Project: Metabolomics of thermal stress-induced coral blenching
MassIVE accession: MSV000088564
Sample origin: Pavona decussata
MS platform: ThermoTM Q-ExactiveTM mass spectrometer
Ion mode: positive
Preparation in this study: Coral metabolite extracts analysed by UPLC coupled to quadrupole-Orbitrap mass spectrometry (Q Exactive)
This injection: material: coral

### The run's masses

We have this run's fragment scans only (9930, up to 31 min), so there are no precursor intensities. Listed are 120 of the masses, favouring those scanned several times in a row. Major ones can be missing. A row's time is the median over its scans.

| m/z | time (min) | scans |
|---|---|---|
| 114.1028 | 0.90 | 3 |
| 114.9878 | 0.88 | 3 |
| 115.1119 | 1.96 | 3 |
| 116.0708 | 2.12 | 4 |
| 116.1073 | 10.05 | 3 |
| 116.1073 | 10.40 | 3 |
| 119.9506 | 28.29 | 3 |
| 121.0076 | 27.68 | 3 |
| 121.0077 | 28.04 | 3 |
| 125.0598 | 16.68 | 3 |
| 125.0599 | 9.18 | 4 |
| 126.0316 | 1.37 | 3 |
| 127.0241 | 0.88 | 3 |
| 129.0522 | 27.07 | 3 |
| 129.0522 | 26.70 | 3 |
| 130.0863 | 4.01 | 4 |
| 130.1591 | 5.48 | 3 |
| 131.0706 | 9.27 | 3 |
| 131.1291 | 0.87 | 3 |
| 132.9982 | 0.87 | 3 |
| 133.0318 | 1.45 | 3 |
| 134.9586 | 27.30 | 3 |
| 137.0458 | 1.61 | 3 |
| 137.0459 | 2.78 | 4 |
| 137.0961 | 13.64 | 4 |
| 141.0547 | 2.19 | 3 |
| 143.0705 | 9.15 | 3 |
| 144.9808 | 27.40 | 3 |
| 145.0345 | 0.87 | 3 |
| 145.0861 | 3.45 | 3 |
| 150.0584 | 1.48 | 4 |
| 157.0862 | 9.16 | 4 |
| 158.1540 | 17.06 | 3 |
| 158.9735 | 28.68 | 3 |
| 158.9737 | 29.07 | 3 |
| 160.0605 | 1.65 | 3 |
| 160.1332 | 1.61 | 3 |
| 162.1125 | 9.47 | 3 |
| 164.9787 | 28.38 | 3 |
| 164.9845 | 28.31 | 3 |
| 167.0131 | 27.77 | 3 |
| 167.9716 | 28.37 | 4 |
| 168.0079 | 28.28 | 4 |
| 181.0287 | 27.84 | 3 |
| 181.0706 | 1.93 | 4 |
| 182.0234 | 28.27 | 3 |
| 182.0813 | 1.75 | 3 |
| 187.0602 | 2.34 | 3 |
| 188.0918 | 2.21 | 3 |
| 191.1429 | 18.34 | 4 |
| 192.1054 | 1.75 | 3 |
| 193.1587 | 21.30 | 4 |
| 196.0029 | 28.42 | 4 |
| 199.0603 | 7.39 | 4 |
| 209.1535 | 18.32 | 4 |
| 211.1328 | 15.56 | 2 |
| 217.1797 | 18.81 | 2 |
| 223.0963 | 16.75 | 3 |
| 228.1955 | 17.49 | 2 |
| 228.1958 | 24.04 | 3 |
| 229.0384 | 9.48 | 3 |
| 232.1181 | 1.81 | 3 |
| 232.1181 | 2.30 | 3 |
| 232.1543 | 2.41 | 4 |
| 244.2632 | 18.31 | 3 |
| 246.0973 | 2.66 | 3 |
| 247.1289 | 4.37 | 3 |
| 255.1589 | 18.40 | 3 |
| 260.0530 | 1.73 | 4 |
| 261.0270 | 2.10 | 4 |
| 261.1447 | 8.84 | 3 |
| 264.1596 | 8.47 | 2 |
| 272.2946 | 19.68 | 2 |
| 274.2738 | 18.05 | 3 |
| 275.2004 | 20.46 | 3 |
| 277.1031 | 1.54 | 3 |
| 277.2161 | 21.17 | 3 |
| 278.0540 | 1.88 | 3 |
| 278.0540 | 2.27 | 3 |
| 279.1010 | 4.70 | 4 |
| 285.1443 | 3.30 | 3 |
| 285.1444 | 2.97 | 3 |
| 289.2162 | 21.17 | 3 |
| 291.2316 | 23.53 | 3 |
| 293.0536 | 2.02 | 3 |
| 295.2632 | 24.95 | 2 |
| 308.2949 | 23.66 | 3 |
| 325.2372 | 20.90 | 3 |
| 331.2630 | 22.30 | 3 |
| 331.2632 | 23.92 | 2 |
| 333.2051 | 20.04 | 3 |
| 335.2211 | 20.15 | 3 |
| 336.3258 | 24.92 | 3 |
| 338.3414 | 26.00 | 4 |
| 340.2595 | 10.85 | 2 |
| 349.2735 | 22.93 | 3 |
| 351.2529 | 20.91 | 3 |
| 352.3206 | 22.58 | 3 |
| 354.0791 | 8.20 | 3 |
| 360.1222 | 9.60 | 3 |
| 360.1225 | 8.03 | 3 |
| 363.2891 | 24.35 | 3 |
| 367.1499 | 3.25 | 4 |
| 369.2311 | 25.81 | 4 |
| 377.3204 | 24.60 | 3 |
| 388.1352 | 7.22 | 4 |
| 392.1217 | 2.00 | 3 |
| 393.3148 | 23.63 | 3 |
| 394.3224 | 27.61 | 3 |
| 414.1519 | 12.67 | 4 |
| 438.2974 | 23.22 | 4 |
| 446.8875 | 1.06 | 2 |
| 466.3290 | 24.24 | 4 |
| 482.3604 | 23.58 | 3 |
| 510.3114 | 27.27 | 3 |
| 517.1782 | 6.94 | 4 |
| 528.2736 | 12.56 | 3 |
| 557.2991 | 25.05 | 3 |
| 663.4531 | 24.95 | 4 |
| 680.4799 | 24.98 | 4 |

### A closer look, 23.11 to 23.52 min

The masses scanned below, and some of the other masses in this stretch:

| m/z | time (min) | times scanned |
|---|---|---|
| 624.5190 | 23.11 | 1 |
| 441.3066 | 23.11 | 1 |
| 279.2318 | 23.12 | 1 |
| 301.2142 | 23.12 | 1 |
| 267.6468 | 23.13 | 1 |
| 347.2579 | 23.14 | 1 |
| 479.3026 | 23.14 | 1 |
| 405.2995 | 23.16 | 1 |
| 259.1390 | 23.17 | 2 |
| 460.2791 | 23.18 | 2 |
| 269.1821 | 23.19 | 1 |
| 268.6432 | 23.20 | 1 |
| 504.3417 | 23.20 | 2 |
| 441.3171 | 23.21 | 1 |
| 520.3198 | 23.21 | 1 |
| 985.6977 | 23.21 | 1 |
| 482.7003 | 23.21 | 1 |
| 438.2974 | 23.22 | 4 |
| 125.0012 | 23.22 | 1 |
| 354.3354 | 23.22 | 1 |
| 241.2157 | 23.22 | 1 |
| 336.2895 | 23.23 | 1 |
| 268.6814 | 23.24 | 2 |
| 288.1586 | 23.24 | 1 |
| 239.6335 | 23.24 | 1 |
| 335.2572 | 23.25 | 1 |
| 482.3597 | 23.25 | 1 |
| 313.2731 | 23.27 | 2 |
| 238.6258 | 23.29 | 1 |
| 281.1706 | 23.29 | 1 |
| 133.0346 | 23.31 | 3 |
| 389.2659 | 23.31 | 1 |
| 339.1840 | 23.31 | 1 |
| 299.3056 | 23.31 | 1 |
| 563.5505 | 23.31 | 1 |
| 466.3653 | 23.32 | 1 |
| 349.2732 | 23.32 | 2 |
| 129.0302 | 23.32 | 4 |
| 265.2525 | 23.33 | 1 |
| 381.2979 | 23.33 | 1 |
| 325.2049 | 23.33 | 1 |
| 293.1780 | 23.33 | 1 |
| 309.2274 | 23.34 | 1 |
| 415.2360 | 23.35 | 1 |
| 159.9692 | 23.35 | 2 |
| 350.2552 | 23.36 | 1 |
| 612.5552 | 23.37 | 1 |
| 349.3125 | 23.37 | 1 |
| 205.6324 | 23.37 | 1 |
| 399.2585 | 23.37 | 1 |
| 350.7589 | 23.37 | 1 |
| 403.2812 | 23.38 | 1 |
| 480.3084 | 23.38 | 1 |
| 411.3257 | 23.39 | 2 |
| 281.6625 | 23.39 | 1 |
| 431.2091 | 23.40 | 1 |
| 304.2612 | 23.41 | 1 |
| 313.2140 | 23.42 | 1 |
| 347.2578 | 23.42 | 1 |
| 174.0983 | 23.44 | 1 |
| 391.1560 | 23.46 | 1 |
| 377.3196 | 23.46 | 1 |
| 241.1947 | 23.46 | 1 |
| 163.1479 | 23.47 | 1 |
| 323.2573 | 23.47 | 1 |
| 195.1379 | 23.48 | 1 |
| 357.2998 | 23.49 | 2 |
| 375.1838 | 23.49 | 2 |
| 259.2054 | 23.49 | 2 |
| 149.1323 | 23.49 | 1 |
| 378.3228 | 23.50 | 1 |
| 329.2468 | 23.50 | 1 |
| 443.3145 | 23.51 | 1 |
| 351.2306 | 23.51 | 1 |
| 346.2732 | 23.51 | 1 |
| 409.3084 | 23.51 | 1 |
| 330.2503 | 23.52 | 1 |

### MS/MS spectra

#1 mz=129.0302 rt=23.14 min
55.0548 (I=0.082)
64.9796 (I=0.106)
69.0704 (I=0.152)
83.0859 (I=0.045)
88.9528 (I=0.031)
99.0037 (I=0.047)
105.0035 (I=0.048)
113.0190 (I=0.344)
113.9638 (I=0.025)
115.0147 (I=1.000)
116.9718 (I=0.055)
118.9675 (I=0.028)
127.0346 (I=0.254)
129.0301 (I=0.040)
No confident formula. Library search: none.

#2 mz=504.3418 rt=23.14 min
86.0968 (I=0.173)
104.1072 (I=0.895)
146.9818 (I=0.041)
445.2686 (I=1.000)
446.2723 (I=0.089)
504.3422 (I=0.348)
A weak lead: LPC O-16:0, C24H52NO6P, [M+Na]+. Estimated probability 0.64.
Peak formulas, by exact mass:
- 86.0968: C5H12N+
- 104.1072: C5H14NO+
- 146.9818: C2H5NaO4P+
- 445.2686: C21H43NaO6P+ (loss of C3H9N)
- 504.3422: C24H52NNaO6P+ precursor

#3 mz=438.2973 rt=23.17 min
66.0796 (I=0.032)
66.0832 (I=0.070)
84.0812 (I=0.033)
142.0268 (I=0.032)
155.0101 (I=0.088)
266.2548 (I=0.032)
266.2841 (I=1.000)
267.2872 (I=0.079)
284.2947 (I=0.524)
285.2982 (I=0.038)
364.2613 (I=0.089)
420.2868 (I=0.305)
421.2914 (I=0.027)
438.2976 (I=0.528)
Lipid LPE O-16:1 (C21H44NO6P, [M+H]+), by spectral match.
Peak formulas, by exact mass:
- 84.0812: C5H10N+
- 142.0268: C2H9NO4P+
- 155.0101: C3H8O5P+
- 266.2841: C18H36N+
- 284.2947: C18H38NO+
- 364.2613: C18H39NO4P+ (loss of C3H6O2)
- 420.2868: C21H43NO5P+ (loss of H2O)
- 438.2976: C21H45NO6P+ precursor

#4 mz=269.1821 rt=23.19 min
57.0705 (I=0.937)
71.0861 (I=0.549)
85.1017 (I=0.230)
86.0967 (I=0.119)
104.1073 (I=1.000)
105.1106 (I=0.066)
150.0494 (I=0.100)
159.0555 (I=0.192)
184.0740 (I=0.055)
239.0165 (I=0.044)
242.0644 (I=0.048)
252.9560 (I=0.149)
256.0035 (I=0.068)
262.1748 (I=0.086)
Small ions: 104.1073 C5H14NO+, 86.0967 C5H12N+, 57.0705 C4H9+. Often a marker: 104.1073 (choline); isomers are possible. No confident formula. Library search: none.

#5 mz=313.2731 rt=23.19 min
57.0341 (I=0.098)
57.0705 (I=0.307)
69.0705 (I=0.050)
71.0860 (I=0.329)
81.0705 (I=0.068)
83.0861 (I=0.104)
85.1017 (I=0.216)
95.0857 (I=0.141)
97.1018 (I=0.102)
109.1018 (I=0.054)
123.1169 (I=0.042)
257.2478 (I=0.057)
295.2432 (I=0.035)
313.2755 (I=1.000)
Composition C19H37O3+; not identified further. Estimated probability 1.00. Class: Glycerolipids.
Peak formulas, by exact mass:
- 57.0341: C3H5O+
- 57.0705: C4H9+
- 69.0705: C5H9+
- 71.0860: C5H11+
- 81.0705: C6H9+
- 83.0861: C6H11+
- 85.1017: C6H13+
- 95.0857: C7H11+
- 97.1018: C7H13+
- 109.1018: C8H13+
- 123.1169: C9H15+
- 257.2478: C16H33O2+ (loss of C3H4O)
- 313.2755: C19H37O3+ precursor

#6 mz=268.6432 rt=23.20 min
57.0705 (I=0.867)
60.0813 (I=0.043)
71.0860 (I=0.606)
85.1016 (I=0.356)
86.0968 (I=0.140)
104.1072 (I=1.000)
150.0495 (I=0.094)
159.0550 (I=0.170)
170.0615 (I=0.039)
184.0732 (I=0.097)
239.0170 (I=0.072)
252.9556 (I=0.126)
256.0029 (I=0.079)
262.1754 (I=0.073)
Small ions: 57.0705 C4H9+. No confident formula. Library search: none.

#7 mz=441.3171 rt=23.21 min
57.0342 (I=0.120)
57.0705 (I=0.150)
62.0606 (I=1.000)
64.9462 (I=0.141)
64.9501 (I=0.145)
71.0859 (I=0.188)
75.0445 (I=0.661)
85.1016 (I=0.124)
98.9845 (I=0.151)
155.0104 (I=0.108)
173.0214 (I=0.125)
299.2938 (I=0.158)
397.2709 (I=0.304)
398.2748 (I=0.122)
Small ions: 85.1016 C6H13+, 75.0445 C3H7O2+, 71.0859 C5H11+, 62.0606 C2H8NO+, 57.0705 C4H9+, 57.0342 C3H5O+. No confident formula. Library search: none.

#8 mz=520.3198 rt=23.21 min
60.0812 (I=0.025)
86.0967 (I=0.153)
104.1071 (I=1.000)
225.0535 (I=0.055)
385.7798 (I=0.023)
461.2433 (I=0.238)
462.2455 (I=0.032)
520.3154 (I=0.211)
Small ions: 104.1071 C5H14NO+, 86.0967 C5H12N+. Often a marker: 104.1071 (choline), 86.0967 (leucine or isoleucine immonium); isomers are possible. No confident formula. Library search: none.

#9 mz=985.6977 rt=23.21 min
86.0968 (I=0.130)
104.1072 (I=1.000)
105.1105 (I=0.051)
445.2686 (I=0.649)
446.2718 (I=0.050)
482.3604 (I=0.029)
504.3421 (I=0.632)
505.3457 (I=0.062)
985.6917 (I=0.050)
Appears at about the same time as scan 2, and the two masses fit one molecule, C24H52NO6P, as [M+Na]+ there and [2M+Na]+ here. The ion is then C48H104N2NaO12P2+.
Peak formulas, by exact mass:
- 86.0968: C5H12N+
- 104.1072: C5H14NO+
- 504.3421: C24H52NNaO6P+
- 985.6917: C48H104N2NaO12P2+ precursor

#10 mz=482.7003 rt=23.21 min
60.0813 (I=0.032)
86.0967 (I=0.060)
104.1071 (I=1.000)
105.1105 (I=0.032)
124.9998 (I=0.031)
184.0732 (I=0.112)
Small ions: 104.1071 C5H14NO+, 86.0967 C5H12N+. Often a marker: 104.1071 (choline); isomers are possible. No confident formula. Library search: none.

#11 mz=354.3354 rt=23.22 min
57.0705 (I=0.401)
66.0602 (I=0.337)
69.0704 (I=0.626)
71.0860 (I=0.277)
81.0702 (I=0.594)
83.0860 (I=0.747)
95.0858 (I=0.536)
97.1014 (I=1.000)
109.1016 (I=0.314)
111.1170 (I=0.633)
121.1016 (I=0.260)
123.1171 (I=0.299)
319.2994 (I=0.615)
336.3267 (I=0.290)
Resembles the [M+H]+ spectrum of FA 22:1 amide (m/z 338.3417); the precursor differs by +O. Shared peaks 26, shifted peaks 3. Ion C22H44NO2+, neutral C22H43NO2. The link is tentative.
Peak formulas, by exact mass:
- 57.0705: C4H9+
- 69.0704: C5H9+
- 71.0860: C5H11+
- 81.0702: C6H9+
- 83.0860: C6H11+
- 95.0858: C7H11+
- 97.1014: C7H13+
- 109.1016: C8H13+
- 111.1170: C8H15+
- 121.1016: C9H13+
- 123.1171: C9H15+
- 319.2994: C22H39O+ (loss of H2O + NH3)

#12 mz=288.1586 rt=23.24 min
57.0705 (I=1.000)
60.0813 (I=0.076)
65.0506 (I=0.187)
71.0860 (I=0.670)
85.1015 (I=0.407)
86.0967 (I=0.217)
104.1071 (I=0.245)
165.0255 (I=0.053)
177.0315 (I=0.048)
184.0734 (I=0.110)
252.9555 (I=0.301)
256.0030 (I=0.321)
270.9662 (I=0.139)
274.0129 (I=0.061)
Formula candidates: C17H22NO3+, score 0.64. Top candidate: [M+H]+ of C17H21NO3. Assuming C17H22NO3+: fragment formulas: 104.1071 C5H14NO+, 86.0967 C5H12N+, 85.1015 C6H13+, 71.0860 C5H11+, 60.0813 C3H10N+, 57.0705 C4H9+. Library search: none.

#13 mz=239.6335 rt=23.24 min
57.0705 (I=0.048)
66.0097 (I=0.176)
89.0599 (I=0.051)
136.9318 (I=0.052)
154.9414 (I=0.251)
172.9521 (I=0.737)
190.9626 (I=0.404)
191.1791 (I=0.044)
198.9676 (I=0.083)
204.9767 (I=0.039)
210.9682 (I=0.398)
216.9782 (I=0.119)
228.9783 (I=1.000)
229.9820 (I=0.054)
Likely inorganic or metal-containing ion. Estimated probability 0.80.

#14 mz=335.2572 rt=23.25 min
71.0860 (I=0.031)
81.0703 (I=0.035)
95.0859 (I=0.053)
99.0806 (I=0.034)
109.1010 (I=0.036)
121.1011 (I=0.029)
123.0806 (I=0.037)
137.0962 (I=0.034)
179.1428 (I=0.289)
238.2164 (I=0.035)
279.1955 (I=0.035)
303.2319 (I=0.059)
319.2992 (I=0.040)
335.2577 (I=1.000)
Composition C21H35O3+; not identified further. Estimated probability 0.99.
Peak formulas, by exact mass:
- 71.0860: C5H11+
- 81.0703: C6H9+
- 95.0859: C7H11+
- 99.0806: C6H11O+
- 109.1010: C8H13+
- 121.1011: C9H13+
- 123.0806: C8H11O+
- 137.0962: C9H13O+
- 179.1428: C12H19O+
- 279.1955: C17H27O3+ (loss of C4H8)
- 303.2319: C20H31O2+ (loss of CH4O)
- 335.2577: C21H35O3+ precursor

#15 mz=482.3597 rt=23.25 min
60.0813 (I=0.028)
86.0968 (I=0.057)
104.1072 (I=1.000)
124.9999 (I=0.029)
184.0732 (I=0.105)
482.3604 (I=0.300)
Appears at about the same time as scan 2, and together they fit one molecule, C24H52NO6P, as [M+Na]+ there and [M+H]+ here. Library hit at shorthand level: LPC O-16:0 | C24H52NO6P | [M+H]+. Branching and the place of the chain on the backbone are not determined.
Peak formulas, by exact mass:
- 60.0813: C3H10N+
- 86.0968: C5H12N+
- 104.1072: C5H14NO+
- 124.9999: C2H6O4P+
- 184.0732: C5H15NO4P+
- 482.3604: C24H53NO6P+ precursor

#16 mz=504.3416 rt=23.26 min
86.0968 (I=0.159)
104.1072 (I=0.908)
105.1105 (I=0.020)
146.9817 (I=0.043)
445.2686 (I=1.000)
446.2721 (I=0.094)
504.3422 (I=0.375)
Elutes with scan 15, and together they fit one molecule, C24H52NO6P, as [M+H]+ there and [M+Na]+ here. So this ion is probably C24H52NNaO6P+.
Peak formulas, by exact mass:
- 86.0968: C5H12N+
- 104.1072: C5H14NO+
- 146.9817: C2H5NaO4P+
- 445.2686: C21H43NaO6P+ (loss of C3H9N)
- 504.3422: C24H52NNaO6P+ precursor

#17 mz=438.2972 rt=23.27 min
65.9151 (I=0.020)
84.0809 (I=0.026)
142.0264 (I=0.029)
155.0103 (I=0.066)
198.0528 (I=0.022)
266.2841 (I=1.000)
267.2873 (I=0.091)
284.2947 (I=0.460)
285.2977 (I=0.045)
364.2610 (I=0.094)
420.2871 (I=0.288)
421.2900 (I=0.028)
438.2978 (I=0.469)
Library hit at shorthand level: LPE O-16:1 | C21H44NO6P | [M+H]+.
Peak formulas, by exact mass:
- 84.0809: C5H10N+
- 142.0264: C2H9NO4P+
- 155.0103: C3H8O5P+
- 198.0528: C5H13NO5P+
- 266.2841: C18H36N+
- 284.2947: C18H38NO+
- 364.2610: C18H39NO4P+ (loss of C3H6O2)
- 420.2871: C21H43NO5P+ (loss of H2O)
- 438.2978: C21H45NO6P+ precursor

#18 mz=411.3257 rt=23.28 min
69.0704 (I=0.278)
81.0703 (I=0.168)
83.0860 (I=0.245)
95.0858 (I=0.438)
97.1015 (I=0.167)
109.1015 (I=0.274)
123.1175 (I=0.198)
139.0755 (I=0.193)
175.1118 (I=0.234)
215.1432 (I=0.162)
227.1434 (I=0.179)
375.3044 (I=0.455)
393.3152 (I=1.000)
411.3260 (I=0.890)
Composition C28H43O2+; not identified further. Estimated probability 0.98.
Peak formulas, by exact mass:
- 69.0704: C5H9+
- 81.0703: C6H9+
- 83.0860: C6H11+
- 95.0858: C7H11+
- 97.1015: C7H13+
- 109.1015: C8H13+
- 123.1175: C9H15+
- 139.0755: C8H11O2+
- 175.1118: C12H15O+
- 215.1432: C15H19O+
- 227.1434: C16H19O+
- 375.3044: C28H39+ (loss of 2 H2O)
- 393.3152: C28H41O+ (loss of H2O)
- 411.3260: C28H43O2+ precursor

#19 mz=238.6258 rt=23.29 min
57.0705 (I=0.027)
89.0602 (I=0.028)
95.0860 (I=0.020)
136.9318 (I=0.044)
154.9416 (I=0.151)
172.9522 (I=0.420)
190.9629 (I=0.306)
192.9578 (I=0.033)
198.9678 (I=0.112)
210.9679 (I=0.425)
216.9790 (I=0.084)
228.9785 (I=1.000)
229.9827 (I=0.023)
Likely inorganic or metal-containing ion. Estimated probability 0.80.

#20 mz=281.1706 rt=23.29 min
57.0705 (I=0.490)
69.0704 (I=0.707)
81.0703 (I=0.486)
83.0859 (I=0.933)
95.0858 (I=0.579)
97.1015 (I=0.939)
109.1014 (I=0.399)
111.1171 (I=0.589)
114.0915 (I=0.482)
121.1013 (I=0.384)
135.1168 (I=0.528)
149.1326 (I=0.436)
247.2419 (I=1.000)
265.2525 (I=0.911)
Small ions: 114.0915 C6H12NO+, 111.1171 C8H15+, 83.0859 C6H11+, 81.0703 C6H9+, 69.0704 C5H9+, 57.0705 C4H9+. No confident formula. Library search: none.

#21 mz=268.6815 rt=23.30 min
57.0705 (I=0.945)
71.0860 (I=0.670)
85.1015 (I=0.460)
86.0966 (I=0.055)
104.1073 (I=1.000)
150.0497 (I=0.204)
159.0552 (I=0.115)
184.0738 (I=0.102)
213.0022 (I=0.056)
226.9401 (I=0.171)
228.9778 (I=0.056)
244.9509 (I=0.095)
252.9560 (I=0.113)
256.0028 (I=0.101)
Small ions: 57.0705 C4H9+. No confident formula. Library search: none.

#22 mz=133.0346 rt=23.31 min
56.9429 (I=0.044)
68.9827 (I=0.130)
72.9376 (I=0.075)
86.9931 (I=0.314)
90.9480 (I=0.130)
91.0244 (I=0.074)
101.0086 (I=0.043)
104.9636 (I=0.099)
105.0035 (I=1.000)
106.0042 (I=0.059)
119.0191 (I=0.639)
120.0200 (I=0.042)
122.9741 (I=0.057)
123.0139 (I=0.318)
Reads as magnesium adduct ion (MgC3H9O4+). Estimated probability 0.97.

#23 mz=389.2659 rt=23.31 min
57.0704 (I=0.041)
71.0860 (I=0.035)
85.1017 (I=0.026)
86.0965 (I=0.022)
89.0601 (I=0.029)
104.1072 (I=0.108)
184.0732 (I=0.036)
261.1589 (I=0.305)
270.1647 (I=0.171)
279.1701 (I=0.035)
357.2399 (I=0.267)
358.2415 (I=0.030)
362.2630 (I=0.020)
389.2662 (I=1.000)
Mass differences fit CH4O to 357.2399. Small ions: 104.1072 C5H14NO+, 89.0601 C4H9O2+, 86.0965 C5H12N+, 85.1017 C6H13+, 71.0860 C5H11+, 57.0704 C4H9+. Often a marker: 104.1072 (choline); isomers are possible. No confident formula. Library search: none.

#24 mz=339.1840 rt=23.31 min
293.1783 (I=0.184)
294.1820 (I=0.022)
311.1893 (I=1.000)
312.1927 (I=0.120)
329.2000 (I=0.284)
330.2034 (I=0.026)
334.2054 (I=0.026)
Mass differences fit CO to 311.1893, CH2O2 to 293.1783. Formula candidates: C15H31O6S+, score 0.18. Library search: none.

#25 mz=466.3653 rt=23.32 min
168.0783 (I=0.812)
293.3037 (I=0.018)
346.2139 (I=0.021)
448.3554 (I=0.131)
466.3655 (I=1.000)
Tentative composition C24H53NO5P+. Estimated probability 0.73.
Peak formulas, by exact mass:
- 168.0783: C5H15NO3P+
- 448.3554: C24H51NO4P+ (loss of H2O)
- 466.3655: C24H53NO5P+ precursor

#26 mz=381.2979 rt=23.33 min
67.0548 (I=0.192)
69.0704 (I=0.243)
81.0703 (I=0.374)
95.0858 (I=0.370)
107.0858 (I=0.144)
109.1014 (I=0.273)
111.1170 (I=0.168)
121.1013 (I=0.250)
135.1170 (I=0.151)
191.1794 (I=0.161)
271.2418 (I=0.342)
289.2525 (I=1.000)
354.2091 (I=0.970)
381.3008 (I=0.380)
Likely formula C23H40O4 ([M+H]+, ion C23H41O4+). Estimated probability 0.94. Class: Glycerolipids.
Peak formulas, by exact mass:
- 67.0548: C5H7+
- 69.0704: C5H9+
- 81.0703: C6H9+
- 95.0858: C7H11+
- 107.0858: C8H11+
- 109.1014: C8H13+
- 111.1170: C8H15+
- 121.1013: C9H13+
- 135.1170: C10H15+
- 191.1794: C14H23+
- 271.2418: C20H31+
- 289.2525: C20H33O+ (loss of C3H8O3)
- 381.3008: C23H41O4+ precursor

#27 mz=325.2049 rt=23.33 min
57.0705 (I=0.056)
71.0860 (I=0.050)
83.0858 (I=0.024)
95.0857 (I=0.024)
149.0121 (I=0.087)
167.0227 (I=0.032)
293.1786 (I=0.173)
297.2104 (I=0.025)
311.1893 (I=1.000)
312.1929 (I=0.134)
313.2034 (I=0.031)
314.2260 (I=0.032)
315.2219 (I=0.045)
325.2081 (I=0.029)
Mass differences fit CH4O to 293.1786. Small ions: 57.0705 C4H9+. No confident formula. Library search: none.

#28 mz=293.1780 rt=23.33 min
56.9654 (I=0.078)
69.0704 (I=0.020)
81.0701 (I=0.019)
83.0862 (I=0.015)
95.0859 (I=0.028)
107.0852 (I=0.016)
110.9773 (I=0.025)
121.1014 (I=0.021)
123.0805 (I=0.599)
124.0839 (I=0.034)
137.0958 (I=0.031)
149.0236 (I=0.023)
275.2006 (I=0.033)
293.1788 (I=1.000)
Formula candidates: C14H29O4S+, score 0.66. Top candidate: [M+H]+ of C14H28O4S. Assuming C14H29O4S+: fragment formulas: 137.0958 C9H13O+, 123.0805 C8H11O+, 95.0859 C7H11+. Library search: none.

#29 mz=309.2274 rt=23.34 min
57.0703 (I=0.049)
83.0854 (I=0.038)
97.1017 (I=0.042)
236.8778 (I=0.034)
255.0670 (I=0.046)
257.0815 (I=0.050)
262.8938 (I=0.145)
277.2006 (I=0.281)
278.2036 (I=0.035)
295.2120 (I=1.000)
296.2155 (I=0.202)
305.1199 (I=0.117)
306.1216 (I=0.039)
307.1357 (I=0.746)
Tentative composition C15H33O6+. The call may need more than this one scan. Estimated probability 0.63.
Structure candidates for C15H32O6 [M+H]+, most likely first:
- PPG (5), CC(O)COC(C)COC(C)COC(C)COC(C)CO (0.10)
- OCCCOCCCOCCCOCCCOCCCO (0.09)
- CC(O)COCC(C)OC(C)COCC(C)OC(C)CO (0.03)
- none of these (0.78)
Peak formulas, by exact mass:
- 57.0703: C4H9+
- 97.1017: C7H13+
- 277.2006: C14H29O5+ (loss of CH4O)
- 295.2120: C14H31O6+ (loss of CH2)

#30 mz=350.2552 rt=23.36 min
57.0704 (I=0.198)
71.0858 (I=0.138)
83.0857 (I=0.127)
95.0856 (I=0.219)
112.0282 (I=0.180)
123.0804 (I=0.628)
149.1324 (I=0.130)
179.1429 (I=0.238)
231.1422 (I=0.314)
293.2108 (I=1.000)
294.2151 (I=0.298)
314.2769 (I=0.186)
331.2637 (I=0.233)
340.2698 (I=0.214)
Small ions: 149.1324 C11H17+, 123.0804 C8H11O+, 95.0856 C7H11+, 83.0857 C6H11+, 71.0858 C5H11+, 57.0704 C4H9+. No confident formula. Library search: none.

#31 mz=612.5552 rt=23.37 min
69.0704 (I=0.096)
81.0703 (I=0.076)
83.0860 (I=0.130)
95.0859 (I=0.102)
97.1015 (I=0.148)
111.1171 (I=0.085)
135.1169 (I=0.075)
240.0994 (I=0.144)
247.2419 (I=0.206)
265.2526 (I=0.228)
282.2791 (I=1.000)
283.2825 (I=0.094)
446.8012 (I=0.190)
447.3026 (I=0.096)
Tentative composition C37H74NO5+. Estimated probability 0.83.
Peak formulas, by exact mass:
- 69.0704: C5H9+
- 81.0703: C6H9+
- 83.0860: C6H11+
- 95.0859: C7H11+
- 97.1015: C7H13+
- 111.1171: C8H15+
- 135.1169: C10H15+
- 247.2419: C18H31+
- 265.2526: C18H33O+
- 282.2791: C18H36NO+

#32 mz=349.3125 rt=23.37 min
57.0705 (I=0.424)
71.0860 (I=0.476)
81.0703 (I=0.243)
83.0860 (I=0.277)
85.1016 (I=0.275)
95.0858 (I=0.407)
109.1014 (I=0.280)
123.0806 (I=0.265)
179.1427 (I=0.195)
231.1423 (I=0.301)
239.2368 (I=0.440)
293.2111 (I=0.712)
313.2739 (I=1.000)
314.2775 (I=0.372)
Small ions: 123.0806 C8H11O+, 109.1014 C8H13+, 95.0858 C7H11+, 85.1016 C6H13+, 83.0860 C6H11+, 81.0703 C6H9+, 71.0860 C5H11+, 57.0705 C4H9+. No confident formula. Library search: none.

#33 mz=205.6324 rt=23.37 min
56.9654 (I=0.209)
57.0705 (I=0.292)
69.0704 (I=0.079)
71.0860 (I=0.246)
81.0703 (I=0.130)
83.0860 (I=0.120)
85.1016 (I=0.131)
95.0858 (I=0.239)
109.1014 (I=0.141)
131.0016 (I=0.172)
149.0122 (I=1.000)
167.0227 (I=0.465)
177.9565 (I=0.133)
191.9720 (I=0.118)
No confident formula. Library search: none.

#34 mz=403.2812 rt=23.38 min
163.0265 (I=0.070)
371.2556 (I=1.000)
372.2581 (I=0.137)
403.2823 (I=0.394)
Comes out with scan 26, and together they fit one molecule, C23H40O4, as [M+H]+ there and [M+Na]+ here. A weak lead: MG 20:3, C23H40O4, [M+Na]+. This ion alone may not settle the call. Estimated probability 0.89.
Peak formulas, by exact mass:
- 371.2556: C22H36NaO3+ (loss of CH4O)
- 403.2823: C23H40NaO4+ precursor

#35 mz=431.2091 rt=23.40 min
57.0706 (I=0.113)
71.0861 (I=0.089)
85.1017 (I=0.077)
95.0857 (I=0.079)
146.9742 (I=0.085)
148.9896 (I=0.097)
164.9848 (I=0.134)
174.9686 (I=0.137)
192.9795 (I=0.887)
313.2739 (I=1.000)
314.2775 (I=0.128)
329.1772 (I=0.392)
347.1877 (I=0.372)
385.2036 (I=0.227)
Mass differences fit CH2O2 to 385.2036. Small ions: 95.0857 C7H11+, 85.1017 C6H13+, 71.0861 C5H11+, 57.0706 C4H9+. No confident formula. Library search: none.

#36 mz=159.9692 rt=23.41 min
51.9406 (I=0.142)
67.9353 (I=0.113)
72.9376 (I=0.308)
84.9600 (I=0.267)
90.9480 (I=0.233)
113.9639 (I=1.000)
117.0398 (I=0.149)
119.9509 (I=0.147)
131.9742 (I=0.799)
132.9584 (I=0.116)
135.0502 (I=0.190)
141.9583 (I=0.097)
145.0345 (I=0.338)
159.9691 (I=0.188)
Likely inorganic or metal-containing ion. Estimated probability 0.80.

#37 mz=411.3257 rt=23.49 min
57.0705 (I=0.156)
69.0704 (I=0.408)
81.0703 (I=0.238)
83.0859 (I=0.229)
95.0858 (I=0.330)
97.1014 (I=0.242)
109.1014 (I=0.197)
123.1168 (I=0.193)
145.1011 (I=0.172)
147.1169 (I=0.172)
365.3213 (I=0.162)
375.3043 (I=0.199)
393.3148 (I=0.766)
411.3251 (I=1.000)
Composition C28H43O2+; not identified further. Estimated probability 1.00.
Peak formulas, by exact mass:
- 57.0705: C4H9+
- 69.0704: C5H9+
- 81.0703: C6H9+
- 83.0859: C6H11+
- 95.0858: C7H11+
- 97.1014: C7H13+
- 109.1014: C8H13+
- 123.1168: C9H15+
- 145.1011: C11H13+
- 147.1169: C11H15+
- 365.3213: C27H41+ (loss of CH2O2)
- 375.3043: C28H39+ (loss of 2 H2O)
- 393.3148: C28H41O+ (loss of H2O)
- 411.3251: C28H43O2+ precursor

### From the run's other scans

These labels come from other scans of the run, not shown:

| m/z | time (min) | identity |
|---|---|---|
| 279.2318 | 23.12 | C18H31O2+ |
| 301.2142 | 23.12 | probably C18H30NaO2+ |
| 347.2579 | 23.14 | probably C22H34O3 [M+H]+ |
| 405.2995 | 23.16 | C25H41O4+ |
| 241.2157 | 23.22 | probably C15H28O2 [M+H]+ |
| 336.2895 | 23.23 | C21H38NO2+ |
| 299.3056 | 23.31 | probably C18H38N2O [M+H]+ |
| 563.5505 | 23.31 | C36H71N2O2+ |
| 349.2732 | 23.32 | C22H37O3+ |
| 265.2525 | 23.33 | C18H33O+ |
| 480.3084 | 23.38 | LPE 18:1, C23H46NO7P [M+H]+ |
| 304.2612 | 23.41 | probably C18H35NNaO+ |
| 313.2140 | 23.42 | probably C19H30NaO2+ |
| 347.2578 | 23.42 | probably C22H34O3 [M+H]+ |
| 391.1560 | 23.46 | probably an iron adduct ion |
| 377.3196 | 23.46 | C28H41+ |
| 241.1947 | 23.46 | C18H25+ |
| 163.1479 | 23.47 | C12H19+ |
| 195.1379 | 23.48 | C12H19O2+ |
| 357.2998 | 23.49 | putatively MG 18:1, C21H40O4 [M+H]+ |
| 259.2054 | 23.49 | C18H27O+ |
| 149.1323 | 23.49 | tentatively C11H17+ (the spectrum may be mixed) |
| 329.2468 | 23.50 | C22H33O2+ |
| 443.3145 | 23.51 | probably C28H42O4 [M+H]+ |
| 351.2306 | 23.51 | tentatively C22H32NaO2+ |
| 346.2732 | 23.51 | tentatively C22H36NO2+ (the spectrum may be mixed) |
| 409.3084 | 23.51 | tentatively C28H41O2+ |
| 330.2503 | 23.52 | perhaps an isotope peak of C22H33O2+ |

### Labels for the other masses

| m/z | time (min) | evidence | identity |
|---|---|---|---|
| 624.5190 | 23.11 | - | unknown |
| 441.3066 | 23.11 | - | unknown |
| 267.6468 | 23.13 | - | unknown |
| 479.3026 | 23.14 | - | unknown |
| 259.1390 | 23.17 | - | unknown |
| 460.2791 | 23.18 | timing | probably [M+Na]+ of the molecule that gives 438.2974 (putatively LPE O-16:1) |
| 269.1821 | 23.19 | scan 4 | unknown |
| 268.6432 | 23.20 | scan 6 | unknown |
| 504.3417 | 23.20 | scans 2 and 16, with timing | probably [M+Na]+ of the molecule that gives 482.3597 (putatively LPC O-16:0) |
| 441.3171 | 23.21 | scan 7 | unknown |
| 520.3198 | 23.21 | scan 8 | unknown |
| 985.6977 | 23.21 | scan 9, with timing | probably [2M+Na]+ of the molecule that gives 482.3597 (putatively LPC O-16:0) |
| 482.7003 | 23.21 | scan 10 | unknown |
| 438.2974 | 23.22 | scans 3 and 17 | putatively LPE O-16:1, C21H44NO6P [M+H]+ |
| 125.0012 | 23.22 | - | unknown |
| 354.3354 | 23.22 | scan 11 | probably C22H43NO2 [M+H]+ |
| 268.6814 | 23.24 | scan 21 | unknown |
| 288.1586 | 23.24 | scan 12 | unknown |
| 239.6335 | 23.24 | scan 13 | probably an inorganic or metal-containing ion |
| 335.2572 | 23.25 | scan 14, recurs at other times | C21H35O3+ (perhaps background, or a peak's tail) |
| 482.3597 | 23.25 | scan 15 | putatively LPC O-16:0, C24H52NO6P [M+H]+ |
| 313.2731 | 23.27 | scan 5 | C19H37O3+ |
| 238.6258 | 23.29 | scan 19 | probably an inorganic or metal-containing ion |
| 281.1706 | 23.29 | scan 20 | unknown |
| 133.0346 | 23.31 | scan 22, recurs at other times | probably a magnesium adduct ion (perhaps background, or a peak's tail) |
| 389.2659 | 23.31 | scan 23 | unknown |
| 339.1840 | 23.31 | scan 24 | unknown |
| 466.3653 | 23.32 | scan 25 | tentatively C24H53NO5P+ |
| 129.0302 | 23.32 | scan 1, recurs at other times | unknown (perhaps background, or a peak's tail) |
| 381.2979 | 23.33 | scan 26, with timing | probably [M+H]+ of the molecule that gives 403.2812 (tentatively MG 20:3) |
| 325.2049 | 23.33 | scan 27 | unknown |
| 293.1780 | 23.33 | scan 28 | unknown |
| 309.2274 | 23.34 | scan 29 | tentatively C15H33O6+ |
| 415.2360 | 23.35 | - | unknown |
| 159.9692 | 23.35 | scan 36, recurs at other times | probably an inorganic or metal-containing ion (perhaps background, or a peak's tail) |
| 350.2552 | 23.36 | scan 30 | unknown |
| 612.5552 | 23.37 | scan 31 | tentatively C37H74NO5+ |
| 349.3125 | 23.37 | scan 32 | unknown |
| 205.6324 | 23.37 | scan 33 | unknown |
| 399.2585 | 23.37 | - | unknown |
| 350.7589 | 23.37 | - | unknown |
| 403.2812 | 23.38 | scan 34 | tentatively MG 20:3, C23H40O4 [M+Na]+ |
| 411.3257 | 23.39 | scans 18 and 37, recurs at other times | C28H43O2+ (perhaps background, or a peak's tail) |
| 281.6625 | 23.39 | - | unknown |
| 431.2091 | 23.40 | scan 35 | unknown |
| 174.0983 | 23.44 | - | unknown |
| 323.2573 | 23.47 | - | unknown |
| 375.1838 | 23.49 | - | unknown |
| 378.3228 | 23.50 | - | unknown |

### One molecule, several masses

- At 23.22 min, 2 masses probably come from one molecule, putatively LPE O-16:1 (C21H44NO6P): 438.2974 [M+H]+ and 460.2791 [M+Na]+.
- At 23.25 min, 3 masses probably come from one molecule, putatively LPC O-16:0 (C24H52NO6P): 482.3597 [M+H]+, 504.3417 [M+Na]+ and 985.6977 [2M+Na]+.
- At 23.38 min, 2 masses probably come from one molecule, tentatively MG 20:3 (C23H40O4): 403.2812 [M+Na]+ and 381.2979 [M+H]+.